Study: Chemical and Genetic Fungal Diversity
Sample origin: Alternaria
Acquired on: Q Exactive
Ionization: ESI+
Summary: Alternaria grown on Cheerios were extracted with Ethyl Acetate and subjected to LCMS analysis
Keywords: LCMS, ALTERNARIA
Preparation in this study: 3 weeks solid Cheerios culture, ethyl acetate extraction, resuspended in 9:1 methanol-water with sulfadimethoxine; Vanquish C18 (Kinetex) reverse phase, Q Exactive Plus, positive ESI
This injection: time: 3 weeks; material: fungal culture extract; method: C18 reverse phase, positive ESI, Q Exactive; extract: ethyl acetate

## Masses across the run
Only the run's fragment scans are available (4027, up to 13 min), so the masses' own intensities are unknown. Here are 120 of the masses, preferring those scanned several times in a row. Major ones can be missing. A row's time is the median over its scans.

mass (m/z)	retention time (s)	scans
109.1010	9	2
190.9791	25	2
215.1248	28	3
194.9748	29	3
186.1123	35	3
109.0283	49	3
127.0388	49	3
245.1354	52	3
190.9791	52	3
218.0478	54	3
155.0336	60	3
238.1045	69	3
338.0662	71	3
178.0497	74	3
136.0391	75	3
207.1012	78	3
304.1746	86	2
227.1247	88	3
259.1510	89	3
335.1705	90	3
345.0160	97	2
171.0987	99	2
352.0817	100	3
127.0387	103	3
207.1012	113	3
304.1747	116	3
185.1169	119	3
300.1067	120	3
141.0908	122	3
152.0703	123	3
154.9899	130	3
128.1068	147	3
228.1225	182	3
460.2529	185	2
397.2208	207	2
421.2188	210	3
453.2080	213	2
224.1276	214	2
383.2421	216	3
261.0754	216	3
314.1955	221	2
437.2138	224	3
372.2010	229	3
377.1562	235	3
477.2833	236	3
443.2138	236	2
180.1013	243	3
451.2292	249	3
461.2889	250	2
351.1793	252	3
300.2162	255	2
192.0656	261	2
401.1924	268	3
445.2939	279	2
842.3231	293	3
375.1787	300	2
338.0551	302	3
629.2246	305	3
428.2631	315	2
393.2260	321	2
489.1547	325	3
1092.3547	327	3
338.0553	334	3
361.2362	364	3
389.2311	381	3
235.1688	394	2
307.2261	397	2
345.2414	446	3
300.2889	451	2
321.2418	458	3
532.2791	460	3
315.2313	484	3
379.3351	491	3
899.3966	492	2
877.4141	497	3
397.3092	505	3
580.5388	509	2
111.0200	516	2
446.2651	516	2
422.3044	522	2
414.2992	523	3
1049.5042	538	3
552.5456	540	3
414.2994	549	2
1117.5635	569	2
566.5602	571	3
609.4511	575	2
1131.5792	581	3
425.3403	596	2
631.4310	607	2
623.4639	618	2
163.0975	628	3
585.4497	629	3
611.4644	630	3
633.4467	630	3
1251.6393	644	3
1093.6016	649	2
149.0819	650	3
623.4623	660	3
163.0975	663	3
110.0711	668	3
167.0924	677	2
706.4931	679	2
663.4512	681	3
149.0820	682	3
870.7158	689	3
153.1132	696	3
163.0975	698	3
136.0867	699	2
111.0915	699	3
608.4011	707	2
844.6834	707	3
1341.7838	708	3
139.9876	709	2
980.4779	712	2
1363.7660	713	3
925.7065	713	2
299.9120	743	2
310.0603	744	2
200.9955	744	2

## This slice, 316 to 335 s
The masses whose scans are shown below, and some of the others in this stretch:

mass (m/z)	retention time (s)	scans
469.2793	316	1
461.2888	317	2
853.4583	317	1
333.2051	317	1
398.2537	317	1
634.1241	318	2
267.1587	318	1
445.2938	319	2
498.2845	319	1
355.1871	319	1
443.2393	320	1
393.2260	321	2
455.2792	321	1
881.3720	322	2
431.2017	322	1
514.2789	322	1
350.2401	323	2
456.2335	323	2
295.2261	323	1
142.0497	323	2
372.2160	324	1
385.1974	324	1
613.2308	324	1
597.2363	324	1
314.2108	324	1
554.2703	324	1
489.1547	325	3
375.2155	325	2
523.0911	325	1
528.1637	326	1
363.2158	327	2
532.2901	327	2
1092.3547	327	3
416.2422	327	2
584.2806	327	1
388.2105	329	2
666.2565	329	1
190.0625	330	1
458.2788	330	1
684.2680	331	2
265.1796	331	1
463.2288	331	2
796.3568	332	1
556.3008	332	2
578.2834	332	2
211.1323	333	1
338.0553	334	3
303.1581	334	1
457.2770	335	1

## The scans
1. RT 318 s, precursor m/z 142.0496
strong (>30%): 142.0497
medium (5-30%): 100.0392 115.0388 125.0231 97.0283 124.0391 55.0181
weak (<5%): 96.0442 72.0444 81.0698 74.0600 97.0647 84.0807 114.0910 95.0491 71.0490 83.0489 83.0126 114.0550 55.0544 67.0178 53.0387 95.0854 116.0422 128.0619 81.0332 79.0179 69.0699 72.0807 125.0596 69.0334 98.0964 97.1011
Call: Ion formula C6H8NO3+; adduct and structure open. (p = 1.00).
Peak formulas, by exact mass:
m/z 142.0497 precursor
m/z 125.0231 C6H5O3+ (NH3 lost)
m/z 124.0391 C6H6NO2+ (H2O lost)
m/z 115.0388 C5H7O3+ (HCN lost)
m/z 114.0550 C5H8NO2+ (CO lost)
m/z 100.0392 C4H6NO2+ (C2H2O lost)
m/z 97.0283 C5H5O2+ (CH3NO lost)
m/z 96.0442 C5H6NO+ (CH2O2 lost)
m/z 83.0489 C5H7O+ (CHNO2 lost)
m/z 83.0126 C4H3O2+ (C2H5NO lost)
m/z 81.0332 C5H5O+ (CH3NO2 lost)
m/z 79.0179 C5H3O+ (CH5NO2 lost)
m/z 72.0444 C3H6NO+ (C3H2O2 lost)
m/z 71.0490 C4H7O+ (C2HNO2 lost)
m/z 67.0178 C4H3O+ (C2H5NO2 lost)
m/z 55.0544 C4H7+ (C2HNO3 lost)
m/z 55.0181 C3H3O+ (C3H5NO2 lost)
m/z 53.0387 C4H5+ (C2H3NO3 lost)

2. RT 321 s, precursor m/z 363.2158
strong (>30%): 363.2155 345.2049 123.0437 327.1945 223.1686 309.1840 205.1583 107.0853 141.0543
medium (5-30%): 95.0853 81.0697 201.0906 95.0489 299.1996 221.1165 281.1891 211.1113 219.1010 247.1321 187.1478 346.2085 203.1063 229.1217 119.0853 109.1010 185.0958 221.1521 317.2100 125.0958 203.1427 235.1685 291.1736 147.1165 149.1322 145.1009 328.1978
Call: Ion formula C21H31O5+; adduct and structure open. (p = 1.00). Likely class: Prenol lipids.
Peak formulas, by exact mass:
m/z 363.2155 precursor
m/z 345.2049 C21H29O4+ (H2O lost)
m/z 327.1945 C21H27O3+ (2 H2O lost)
m/z 317.2100 C20H29O3+ (CH2O2 lost)
m/z 309.1840 C21H25O2+ (3 H2O lost)
m/z 299.1996 C20H27O2+ (CH2O2 + H2O lost)
m/z 291.1736 C21H23O+
m/z 281.1891 C20H25O+
m/z 247.1321 C15H19O3+
m/z 235.1685 C15H23O2+
m/z 229.1217 C15H17O2+
m/z 223.1686 C14H23O2+
m/z 221.1165 C13H17O3+
m/z 219.1010 C13H15O3+
m/z 205.1583 C14H21O+
m/z 203.1427 C14H19O+
m/z 203.1063 C13H15O2+
m/z 201.0906 C13H13O2+
m/z 187.1478 C14H19+
m/z 185.0958 C13H13O+
m/z 149.1322 C11H17+
m/z 147.1165 C11H15+
m/z 145.1009 C11H13+
m/z 141.0543 C7H9O3+
m/z 125.0958 C8H13O+
m/z 123.0437 C7H7O2+
m/z 119.0853 C9H11+
m/z 109.1010 C8H13+
m/z 107.0853 C8H11+
m/z 95.0853 C7H11+
m/z 95.0489 C6H7O+
m/z 81.0697 C6H9+

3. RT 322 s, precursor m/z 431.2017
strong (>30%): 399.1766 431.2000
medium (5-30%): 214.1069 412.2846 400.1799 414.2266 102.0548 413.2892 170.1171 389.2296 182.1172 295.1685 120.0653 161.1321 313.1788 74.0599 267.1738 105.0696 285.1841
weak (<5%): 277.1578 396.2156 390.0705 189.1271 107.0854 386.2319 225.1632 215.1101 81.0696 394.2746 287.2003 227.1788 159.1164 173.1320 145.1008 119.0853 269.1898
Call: Mass differences fit CH4O to 399.1766. Low-mass fragments fit 170.1171 C9H16NO2+, 161.1321 C12H17+, 120.0653 C4H10NO3+, 105.0696 C8H9+, 102.0548 C4H8NO2+, 74.0599 C3H8NO+.

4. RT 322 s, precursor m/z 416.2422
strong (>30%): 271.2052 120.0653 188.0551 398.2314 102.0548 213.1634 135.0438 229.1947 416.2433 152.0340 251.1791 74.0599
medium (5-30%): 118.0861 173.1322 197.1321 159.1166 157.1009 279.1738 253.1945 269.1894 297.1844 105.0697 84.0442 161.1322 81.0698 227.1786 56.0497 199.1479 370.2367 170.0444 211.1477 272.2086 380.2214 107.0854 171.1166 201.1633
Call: Ion formula C24H34NO5+; adduct and structure open. (p = 0.99).
Peak formulas, by exact mass:
m/z 416.2433 precursor
m/z 398.2314 C24H32NO4+ (H2O lost)
m/z 380.2214 C24H30NO3+ (2 H2O lost)
m/z 370.2367 C23H32NO3+ (CH2O2 lost)
m/z 297.1844 C20H25O2+
m/z 279.1738 C20H23O+
m/z 271.2052 C19H27O+
m/z 269.1894 C19H25O+
m/z 253.1945 C19H25+
m/z 251.1791 C19H23+
m/z 229.1947 C17H25+
m/z 227.1786 C17H23+
m/z 213.1634 C16H21+
m/z 211.1477 C16H19+
m/z 201.1633 C15H21+
m/z 199.1479 C15H19+
m/z 197.1321 C15H17+
m/z 188.0551 C7H10NO5+
m/z 173.1322 C13H17+
m/z 171.1166 C13H15+
m/z 170.0444 C7H8NO4+
m/z 161.1322 C12H17+
m/z 159.1166 C12H15+
m/z 157.1009 C12H13+
m/z 152.0340 C7H6NO3+
m/z 135.0438 C8H7O2+
m/z 120.0653 C4H10NO3+
m/z 118.0861 C5H12NO2+
m/z 107.0854 C8H11+
m/z 105.0697 C8H9+
m/z 102.0548 C4H8NO2+
m/z 84.0442 C4H6NO+
m/z 81.0698 C6H9+
m/z 74.0599 C3H8NO+
m/z 56.0497 C3H6N+

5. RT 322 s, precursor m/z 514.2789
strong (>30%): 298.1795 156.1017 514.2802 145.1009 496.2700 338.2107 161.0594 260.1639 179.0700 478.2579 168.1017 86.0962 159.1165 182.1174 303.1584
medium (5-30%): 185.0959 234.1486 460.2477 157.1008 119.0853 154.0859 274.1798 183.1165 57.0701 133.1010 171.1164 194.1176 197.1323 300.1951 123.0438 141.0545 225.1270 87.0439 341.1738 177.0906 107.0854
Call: Ion formula C29H40NO7+; adduct and structure open. (p = 0.98).
Peak formulas, by exact mass:
m/z 514.2802 precursor
m/z 496.2700 C29H38NO6+ (H2O lost)
m/z 478.2579 C29H36NO5+ (2 H2O lost)
m/z 460.2477 C29H34NO4+ (3 H2O lost)
m/z 341.1738 C21H25O4+
m/z 338.2107 C22H28NO2+
m/z 303.1584 C18H23O4+
m/z 300.1951 C19H26NO2+
m/z 298.1795 C19H24NO2+
m/z 274.1798 C17H24NO2+
m/z 260.1639 C16H22NO2+
m/z 234.1486 C14H20NO2+
m/z 225.1270 C16H17O+
m/z 197.1323 C15H17+
m/z 194.1176 C11H16NO2+
m/z 185.0959 C13H13O+
m/z 183.1165 C14H15+
m/z 182.1174 C10H16NO2+
m/z 179.0700 C10H11O3+
m/z 177.0906 C11H13O2+
m/z 171.1164 C13H15+
m/z 168.1017 C9H14NO2+
m/z 161.0594 C10H9O2+
m/z 159.1165 C12H15+
m/z 157.1008 C12H13+
m/z 156.1017 C8H14NO2+
m/z 154.0859 C8H12NO2+
m/z 145.1009 C11H13+
m/z 141.0545 C7H9O3+
m/z 133.1010 C10H13+
m/z 123.0438 C7H7O2+
m/z 119.0853 C9H11+
m/z 107.0854 C8H11+
m/z 87.0439 C4H7O2+
m/z 86.0962 C5H12N+
m/z 57.0701 C4H9+

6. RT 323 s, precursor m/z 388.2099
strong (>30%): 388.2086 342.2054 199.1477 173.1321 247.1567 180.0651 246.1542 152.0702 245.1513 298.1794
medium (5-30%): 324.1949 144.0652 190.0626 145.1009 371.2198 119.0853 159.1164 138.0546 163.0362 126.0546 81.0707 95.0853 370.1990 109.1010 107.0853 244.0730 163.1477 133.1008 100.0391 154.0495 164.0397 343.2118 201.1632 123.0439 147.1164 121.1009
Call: Ion C22H30NO5+, likely [M+H]+ of C22H29NO5; structure open. (p = 0.90).
Peak formulas, by exact mass:
m/z 388.2086 precursor
m/z 342.2054 C21H28NO3+ (CH2O2 lost)
m/z 324.1949 C21H26NO2+ (CH2O2 + H2O lost)
m/z 298.1794 C19H24NO2+ (C3H6O3 lost)
m/z 247.1567 C15H21NO2+•
m/z 244.0730 C14H12O4+•
m/z 201.1632 C15H21+
m/z 199.1477 C15H19+
m/z 190.0626 C11H10O3+•
m/z 180.0651 C9H10NO3+
m/z 173.1321 C13H17+
m/z 163.1477 C12H19+
m/z 159.1164 C12H15+
m/z 154.0495 C7H8NO3+
m/z 152.0702 C8H10NO2+
m/z 147.1164 C11H15+
m/z 145.1009 C11H13+
m/z 144.0652 C6H10NO3+
m/z 138.0546 C7H8NO2+
m/z 133.1008 C10H13+
m/z 126.0546 C6H8NO2+
m/z 123.0439 C7H7O2+
m/z 119.0853 C9H11+
m/z 109.1010 C8H13+
m/z 107.0853 C8H11+
m/z 100.0391 C4H6NO2+
m/z 95.0853 C7H11+
m/z 81.0707 C6H9+

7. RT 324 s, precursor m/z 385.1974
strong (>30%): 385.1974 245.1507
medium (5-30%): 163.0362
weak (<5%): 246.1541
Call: Ion C21H30NaO5+, likely [M+Na]+ of C21H30O5; structure open. (p = 0.72).
Possible structures for C21H30O5 [M+Na]+ (probability):
Talarolutin A, CC1CC(=O)C2=C(O1)OC1(C)CCC3C(C)(C)C(O)CC(=O)C3(C)C1C2: 0.06
CC1CC(=O)C2=C(O1)OC1(C)CCC3(O)C(C)(C)CCC(=O)C3(C)C1C2: 0.04
other: 0.90
Peak formulas, by exact mass:
m/z 385.1974 precursor
m/z 245.1507 C14H22NaO2+
m/z 163.0362 C7H8NaO3+

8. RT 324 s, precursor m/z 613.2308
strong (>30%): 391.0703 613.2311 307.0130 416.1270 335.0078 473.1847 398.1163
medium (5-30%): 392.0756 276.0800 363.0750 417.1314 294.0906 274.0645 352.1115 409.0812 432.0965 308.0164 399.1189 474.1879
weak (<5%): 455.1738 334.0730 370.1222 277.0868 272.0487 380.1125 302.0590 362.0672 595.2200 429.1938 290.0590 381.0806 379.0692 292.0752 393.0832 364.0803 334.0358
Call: Formula candidates: C30H37N4O8S+, score 0.26.

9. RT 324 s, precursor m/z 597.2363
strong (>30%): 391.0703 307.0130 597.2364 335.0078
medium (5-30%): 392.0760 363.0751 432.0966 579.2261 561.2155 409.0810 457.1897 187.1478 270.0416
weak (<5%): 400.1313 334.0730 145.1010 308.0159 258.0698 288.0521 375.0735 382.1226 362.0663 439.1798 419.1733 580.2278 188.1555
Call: Mass differences fit H2O to 579.2261, 2 H2O to 561.2155. Formula candidates: C30H37N4O7S+, score 0.26.

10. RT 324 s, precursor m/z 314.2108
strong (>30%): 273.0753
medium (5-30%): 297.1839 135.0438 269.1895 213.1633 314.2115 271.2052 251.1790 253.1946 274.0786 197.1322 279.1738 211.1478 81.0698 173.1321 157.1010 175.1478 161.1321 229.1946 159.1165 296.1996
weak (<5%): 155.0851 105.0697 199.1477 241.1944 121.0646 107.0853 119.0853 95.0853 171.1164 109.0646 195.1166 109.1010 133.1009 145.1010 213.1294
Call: Ion formula probably C20H28NO2+. (p = 0.61).
Peak formulas, by exact mass:
m/z 314.2115 precursor
m/z 297.1839 C20H25O2+ (NH3 lost)
m/z 296.1996 C20H26NO+ (H2O lost)
m/z 279.1738 C20H23O+ (H2O + NH3 lost)
m/z 271.2052 C19H27O+ (HNCO lost)
m/z 269.1895 C19H25O+ (CH3NO lost)
m/z 253.1946 C19H25+ (CH3NO2 lost)
m/z 251.1790 C19H23+ (CH5NO2 lost)
m/z 241.1944 C18H25+ (C2H3NO2 lost)
m/z 229.1946 C17H25+ (C3H3NO2 lost)
m/z 213.1633 C16H21+
m/z 211.1478 C16H19+
m/z 199.1477 C15H19+
m/z 197.1322 C15H17+
m/z 175.1478 C13H19+
m/z 173.1321 C13H17+
m/z 161.1321 C12H17+
m/z 159.1165 C12H15+
m/z 157.1010 C12H13+
m/z 155.0851 C12H11+
m/z 135.0438 C8H7O2+
m/z 121.0646 C8H9O+
m/z 119.0853 C9H11+
m/z 107.0853 C8H11+
m/z 105.0697 C8H9+
m/z 95.0853 C7H11+
m/z 81.0698 C6H9+

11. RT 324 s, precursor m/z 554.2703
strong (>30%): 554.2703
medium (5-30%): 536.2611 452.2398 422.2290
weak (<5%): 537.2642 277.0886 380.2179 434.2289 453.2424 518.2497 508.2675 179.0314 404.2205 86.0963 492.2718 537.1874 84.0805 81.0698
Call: Ion C29H41NNaO8+, likely [M+Na]+ of C29H41NO8; structure open. (p = 0.86).
Peak formulas, by exact mass:
m/z 554.2703 precursor
m/z 536.2611 C29H39NNaO7+ (H2O lost)
m/z 508.2675 C28H39NNaO6+ (CH2O2 lost)
m/z 492.2718 C28H39NNaO5+ (CH2O3 lost)
m/z 452.2398 C25H35NNaO5+
m/z 434.2289 C25H33NNaO4+
m/z 422.2290 C24H33NNaO4+
m/z 404.2205 C26H30NO3+
m/z 380.2179 C22H31NNaO3+
m/z 277.0886 C9H18NaO8+
m/z 179.0314 C7H8NaO4+
m/z 86.0963 C5H12N+
m/z 84.0805 C5H10N+
m/z 81.0698 C6H9+

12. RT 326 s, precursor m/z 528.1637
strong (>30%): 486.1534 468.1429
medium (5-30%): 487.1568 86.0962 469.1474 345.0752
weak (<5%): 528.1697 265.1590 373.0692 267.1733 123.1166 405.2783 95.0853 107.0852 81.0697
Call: Mass differences fit C2H2O to 486.1534, C2H4O2 to 468.1429. Low-mass fragments fit 86.0962 C5H12N+. Formula candidates: C22H30N3O10S+, score 0.10.

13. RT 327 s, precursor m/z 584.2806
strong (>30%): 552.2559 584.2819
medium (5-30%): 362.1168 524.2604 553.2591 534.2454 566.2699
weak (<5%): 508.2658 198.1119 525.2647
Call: Ion C30H43NNaO9+, likely [M+Na]+ of C30H43NO9; structure open. (p = 0.97).
Peak formulas, by exact mass:
m/z 584.2819 precursor
m/z 566.2699 C30H41NNaO8+ (H2O lost)
m/z 552.2559 C29H39NNaO8+ (CH4O lost)
m/z 524.2604 C28H39NNaO7+ (C2H4O2 lost)
m/z 508.2658 C28H39NNaO6+ (C2H4O3 lost)
m/z 198.1119 C10H16NO3+

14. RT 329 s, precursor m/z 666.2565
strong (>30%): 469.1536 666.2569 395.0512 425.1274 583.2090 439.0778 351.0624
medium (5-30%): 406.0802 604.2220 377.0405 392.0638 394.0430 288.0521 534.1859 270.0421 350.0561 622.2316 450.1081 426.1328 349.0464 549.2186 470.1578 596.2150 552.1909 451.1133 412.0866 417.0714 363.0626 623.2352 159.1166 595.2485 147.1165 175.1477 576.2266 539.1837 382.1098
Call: Low-mass fragments fit 159.1166 C12H15+, 147.1165 C11H15+.

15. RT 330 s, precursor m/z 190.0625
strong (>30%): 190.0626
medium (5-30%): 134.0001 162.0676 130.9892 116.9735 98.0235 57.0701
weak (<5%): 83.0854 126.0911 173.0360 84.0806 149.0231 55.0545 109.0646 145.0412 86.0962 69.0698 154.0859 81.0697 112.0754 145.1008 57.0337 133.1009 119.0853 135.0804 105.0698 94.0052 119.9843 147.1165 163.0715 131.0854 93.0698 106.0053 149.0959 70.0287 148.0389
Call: Ion C8H13ClNO2+, likely [M+H]+ of C8H12ClNO2; structure open. (p = 0.77).
Peak formulas, by exact mass:
m/z 190.0626 precursor
m/z 173.0360 C8H10ClO2+ (NH3 lost)
m/z 162.0676 C7H13ClNO+ (CO lost)
m/z 154.0859 C8H12NO2+ (HCl lost)
m/z 145.0412 C7H10ClO+ (CH3NO lost)
m/z 134.0001 C4H5ClNO2+ (C4H8 lost)
m/z 130.9892 C5H4ClO2+ (C3H9N lost)
m/z 126.0911 C7H12NO+ (CHClO lost)
m/z 119.9843 C3H3ClNO2+ (C5H10 lost)
m/z 116.9735 C4H2ClO2+ (C4H11N lost)
m/z 112.0754 C6H10NO+ (C2H3ClO lost)
m/z 109.0646 C7H9O+ (CH4ClNO lost)
m/z 106.0053 C3H5ClNO+ (C5H8O lost)
m/z 105.0698 C8H9+
m/z 98.0235 C4H4NO2+ (C4H9Cl lost)
m/z 94.0052 C2H5ClNO+ (C6H8O lost)
m/z 93.0698 C7H9+ (CH4ClNO2 lost)
m/z 86.0962 C5H12N+
m/z 84.0806 C5H10N+
m/z 83.0854 C6H11+
m/z 81.0697 C6H9+
m/z 70.0287 C3H4NO+
m/z 69.0698 C5H9+
m/z 57.0701 C4H9+
m/z 57.0337 C3H5O+
m/z 55.0545 C4H7+

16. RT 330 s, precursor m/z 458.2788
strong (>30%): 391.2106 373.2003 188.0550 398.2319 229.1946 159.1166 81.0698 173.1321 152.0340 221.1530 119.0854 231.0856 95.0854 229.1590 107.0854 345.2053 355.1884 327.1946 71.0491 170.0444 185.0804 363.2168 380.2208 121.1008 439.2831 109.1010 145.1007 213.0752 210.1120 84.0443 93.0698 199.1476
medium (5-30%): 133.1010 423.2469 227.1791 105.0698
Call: Low-mass fragments fit 173.1321 C13H17+, 170.0444 C7H8NO4+, 159.1166 C12H15+, 145.1007 C11H13+, 133.1010 C10H13+, 119.0854 C9H11+, 109.1010 C8H13+, 107.0854 C8H11+, 105.0698 C8H9+, 95.0854 C7H11+, 93.0698 C7H9+, 84.0443 C4H6NO+, 81.0698 C6H9+, 71.0491 C4H7O+. Commonly read as 84.0443 (glutamate or glutamine fragment), though other structures fit.

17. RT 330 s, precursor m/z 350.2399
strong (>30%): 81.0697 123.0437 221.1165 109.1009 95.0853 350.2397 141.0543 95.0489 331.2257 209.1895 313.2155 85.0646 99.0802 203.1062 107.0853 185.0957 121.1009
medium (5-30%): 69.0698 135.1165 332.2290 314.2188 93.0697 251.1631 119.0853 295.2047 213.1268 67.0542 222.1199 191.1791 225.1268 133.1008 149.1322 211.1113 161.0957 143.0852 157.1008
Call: Ion formula probably C21H33O4+. What was isolated is the M+1 isotope of that ion. (p = 0.88)

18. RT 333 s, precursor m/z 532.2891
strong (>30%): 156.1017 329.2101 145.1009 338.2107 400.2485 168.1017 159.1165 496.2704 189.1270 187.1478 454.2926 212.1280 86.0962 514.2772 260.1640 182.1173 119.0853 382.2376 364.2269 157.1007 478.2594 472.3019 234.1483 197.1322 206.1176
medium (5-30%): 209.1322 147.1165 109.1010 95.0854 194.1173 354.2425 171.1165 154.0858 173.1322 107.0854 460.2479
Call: Appears at about the same time as scan 11, and the two masses fit one molecule, C29H41NO8, as [M+Na]+ there and [M+H]+ here. The ion is then C29H42NO8+.
Peak formulas, by exact mass:
m/z 514.2772 C29H40NO7+ (H2O lost)
m/z 478.2594 C29H36NO5+ (3 H2O lost)
m/z 460.2479 C29H34NO4+
m/z 454.2926 C28H40NO4+ (CH2O4 lost)
m/z 400.2485 C24H34NO4+
m/z 382.2376 C24H32NO3+
m/z 364.2269 C24H30NO2+
m/z 354.2425 C23H32NO2+
m/z 338.2107 C22H28NO2+
m/z 329.2101 C21H29O3+
m/z 260.1640 C16H22NO2+
m/z 234.1483 C14H20NO2+
m/z 212.1280 C11H18NO3+
m/z 209.1322 C16H17+
m/z 206.1176 C12H16NO2+
m/z 197.1322 C15H17+
m/z 194.1173 C11H16NO2+
m/z 189.1270 C13H17O+
m/z 187.1478 C14H19+
m/z 182.1173 C10H16NO2+
m/z 173.1322 C13H17+
m/z 171.1165 C13H15+
m/z 168.1017 C9H14NO2+
m/z 159.1165 C12H15+
m/z 157.1007 C12H13+
m/z 156.1017 C8H14NO2+
m/z 154.0858 C8H12NO2+
m/z 147.1165 C11H15+
m/z 145.1009 C11H13+
m/z 119.0853 C9H11+
m/z 109.1010 C8H13+
m/z 107.0854 C8H11+
m/z 95.0854 C7H11+
m/z 86.0962 C5H12N+

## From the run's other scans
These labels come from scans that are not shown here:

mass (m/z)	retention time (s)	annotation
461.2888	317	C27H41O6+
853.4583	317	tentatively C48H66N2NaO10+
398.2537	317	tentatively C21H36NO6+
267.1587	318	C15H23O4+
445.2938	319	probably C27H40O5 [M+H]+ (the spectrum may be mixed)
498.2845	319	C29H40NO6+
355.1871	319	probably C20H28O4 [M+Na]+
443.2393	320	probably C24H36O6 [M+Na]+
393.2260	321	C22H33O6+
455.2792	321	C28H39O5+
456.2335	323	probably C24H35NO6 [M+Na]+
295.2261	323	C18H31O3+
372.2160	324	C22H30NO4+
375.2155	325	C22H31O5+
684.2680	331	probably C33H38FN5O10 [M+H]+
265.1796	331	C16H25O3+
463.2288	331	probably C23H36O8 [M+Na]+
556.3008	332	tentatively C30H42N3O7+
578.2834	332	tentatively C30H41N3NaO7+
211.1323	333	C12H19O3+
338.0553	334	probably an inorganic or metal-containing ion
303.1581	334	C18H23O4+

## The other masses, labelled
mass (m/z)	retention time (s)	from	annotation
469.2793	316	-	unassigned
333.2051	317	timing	probably [M+H]+ of the molecule that gives 355.1871 (C20H28O4)
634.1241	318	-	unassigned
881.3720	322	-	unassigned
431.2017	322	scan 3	unassigned
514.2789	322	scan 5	C29H40NO7+
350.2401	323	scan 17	perhaps an isotope peak of C21H33O4+
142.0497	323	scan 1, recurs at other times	C6H8NO3+ (perhaps background, or a peak's tail)
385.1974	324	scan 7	probably C21H30O5 [M+Na]+
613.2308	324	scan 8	unassigned
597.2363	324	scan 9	unassigned
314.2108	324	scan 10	tentatively C20H28NO2+
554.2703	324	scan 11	probably C29H41NO8 [M+Na]+
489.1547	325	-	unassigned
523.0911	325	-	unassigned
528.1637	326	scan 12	unassigned
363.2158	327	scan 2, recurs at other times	C21H31O5+ (perhaps background, or a peak's tail)
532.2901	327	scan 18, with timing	probably [M+H]+ of the molecule that gives 554.2703 (C29H41NO8)
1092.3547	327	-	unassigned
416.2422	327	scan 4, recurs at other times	C24H34NO5+ (perhaps background, or a peak's tail)
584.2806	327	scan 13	probably C30H43NO9 [M+Na]+
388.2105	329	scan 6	probably C22H29NO5 [M+H]+
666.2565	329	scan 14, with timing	probably [M+H-H2O]+ of the molecule that gives 684.2680 (C33H38FN5O10)
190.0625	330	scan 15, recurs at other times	probably C8H12ClNO2 [M+H]+ (perhaps background, or a peak's tail)
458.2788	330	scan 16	unassigned
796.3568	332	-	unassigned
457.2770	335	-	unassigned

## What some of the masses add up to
- At 319 s, 2 masses probably come from one molecule, C20H28O4: 355.1871 [M+Na]+ and 333.2051 [M+H]+.
- At 324 s, 2 masses probably come from one molecule, C29H41NO8: 554.2703 [M+Na]+ and 532.2901 [M+H]+.
- At 331 s, 2 masses probably come from one molecule, C33H38FN5O10: 684.2680 [M+H]+ and 666.2565 [M+H-H2O]+.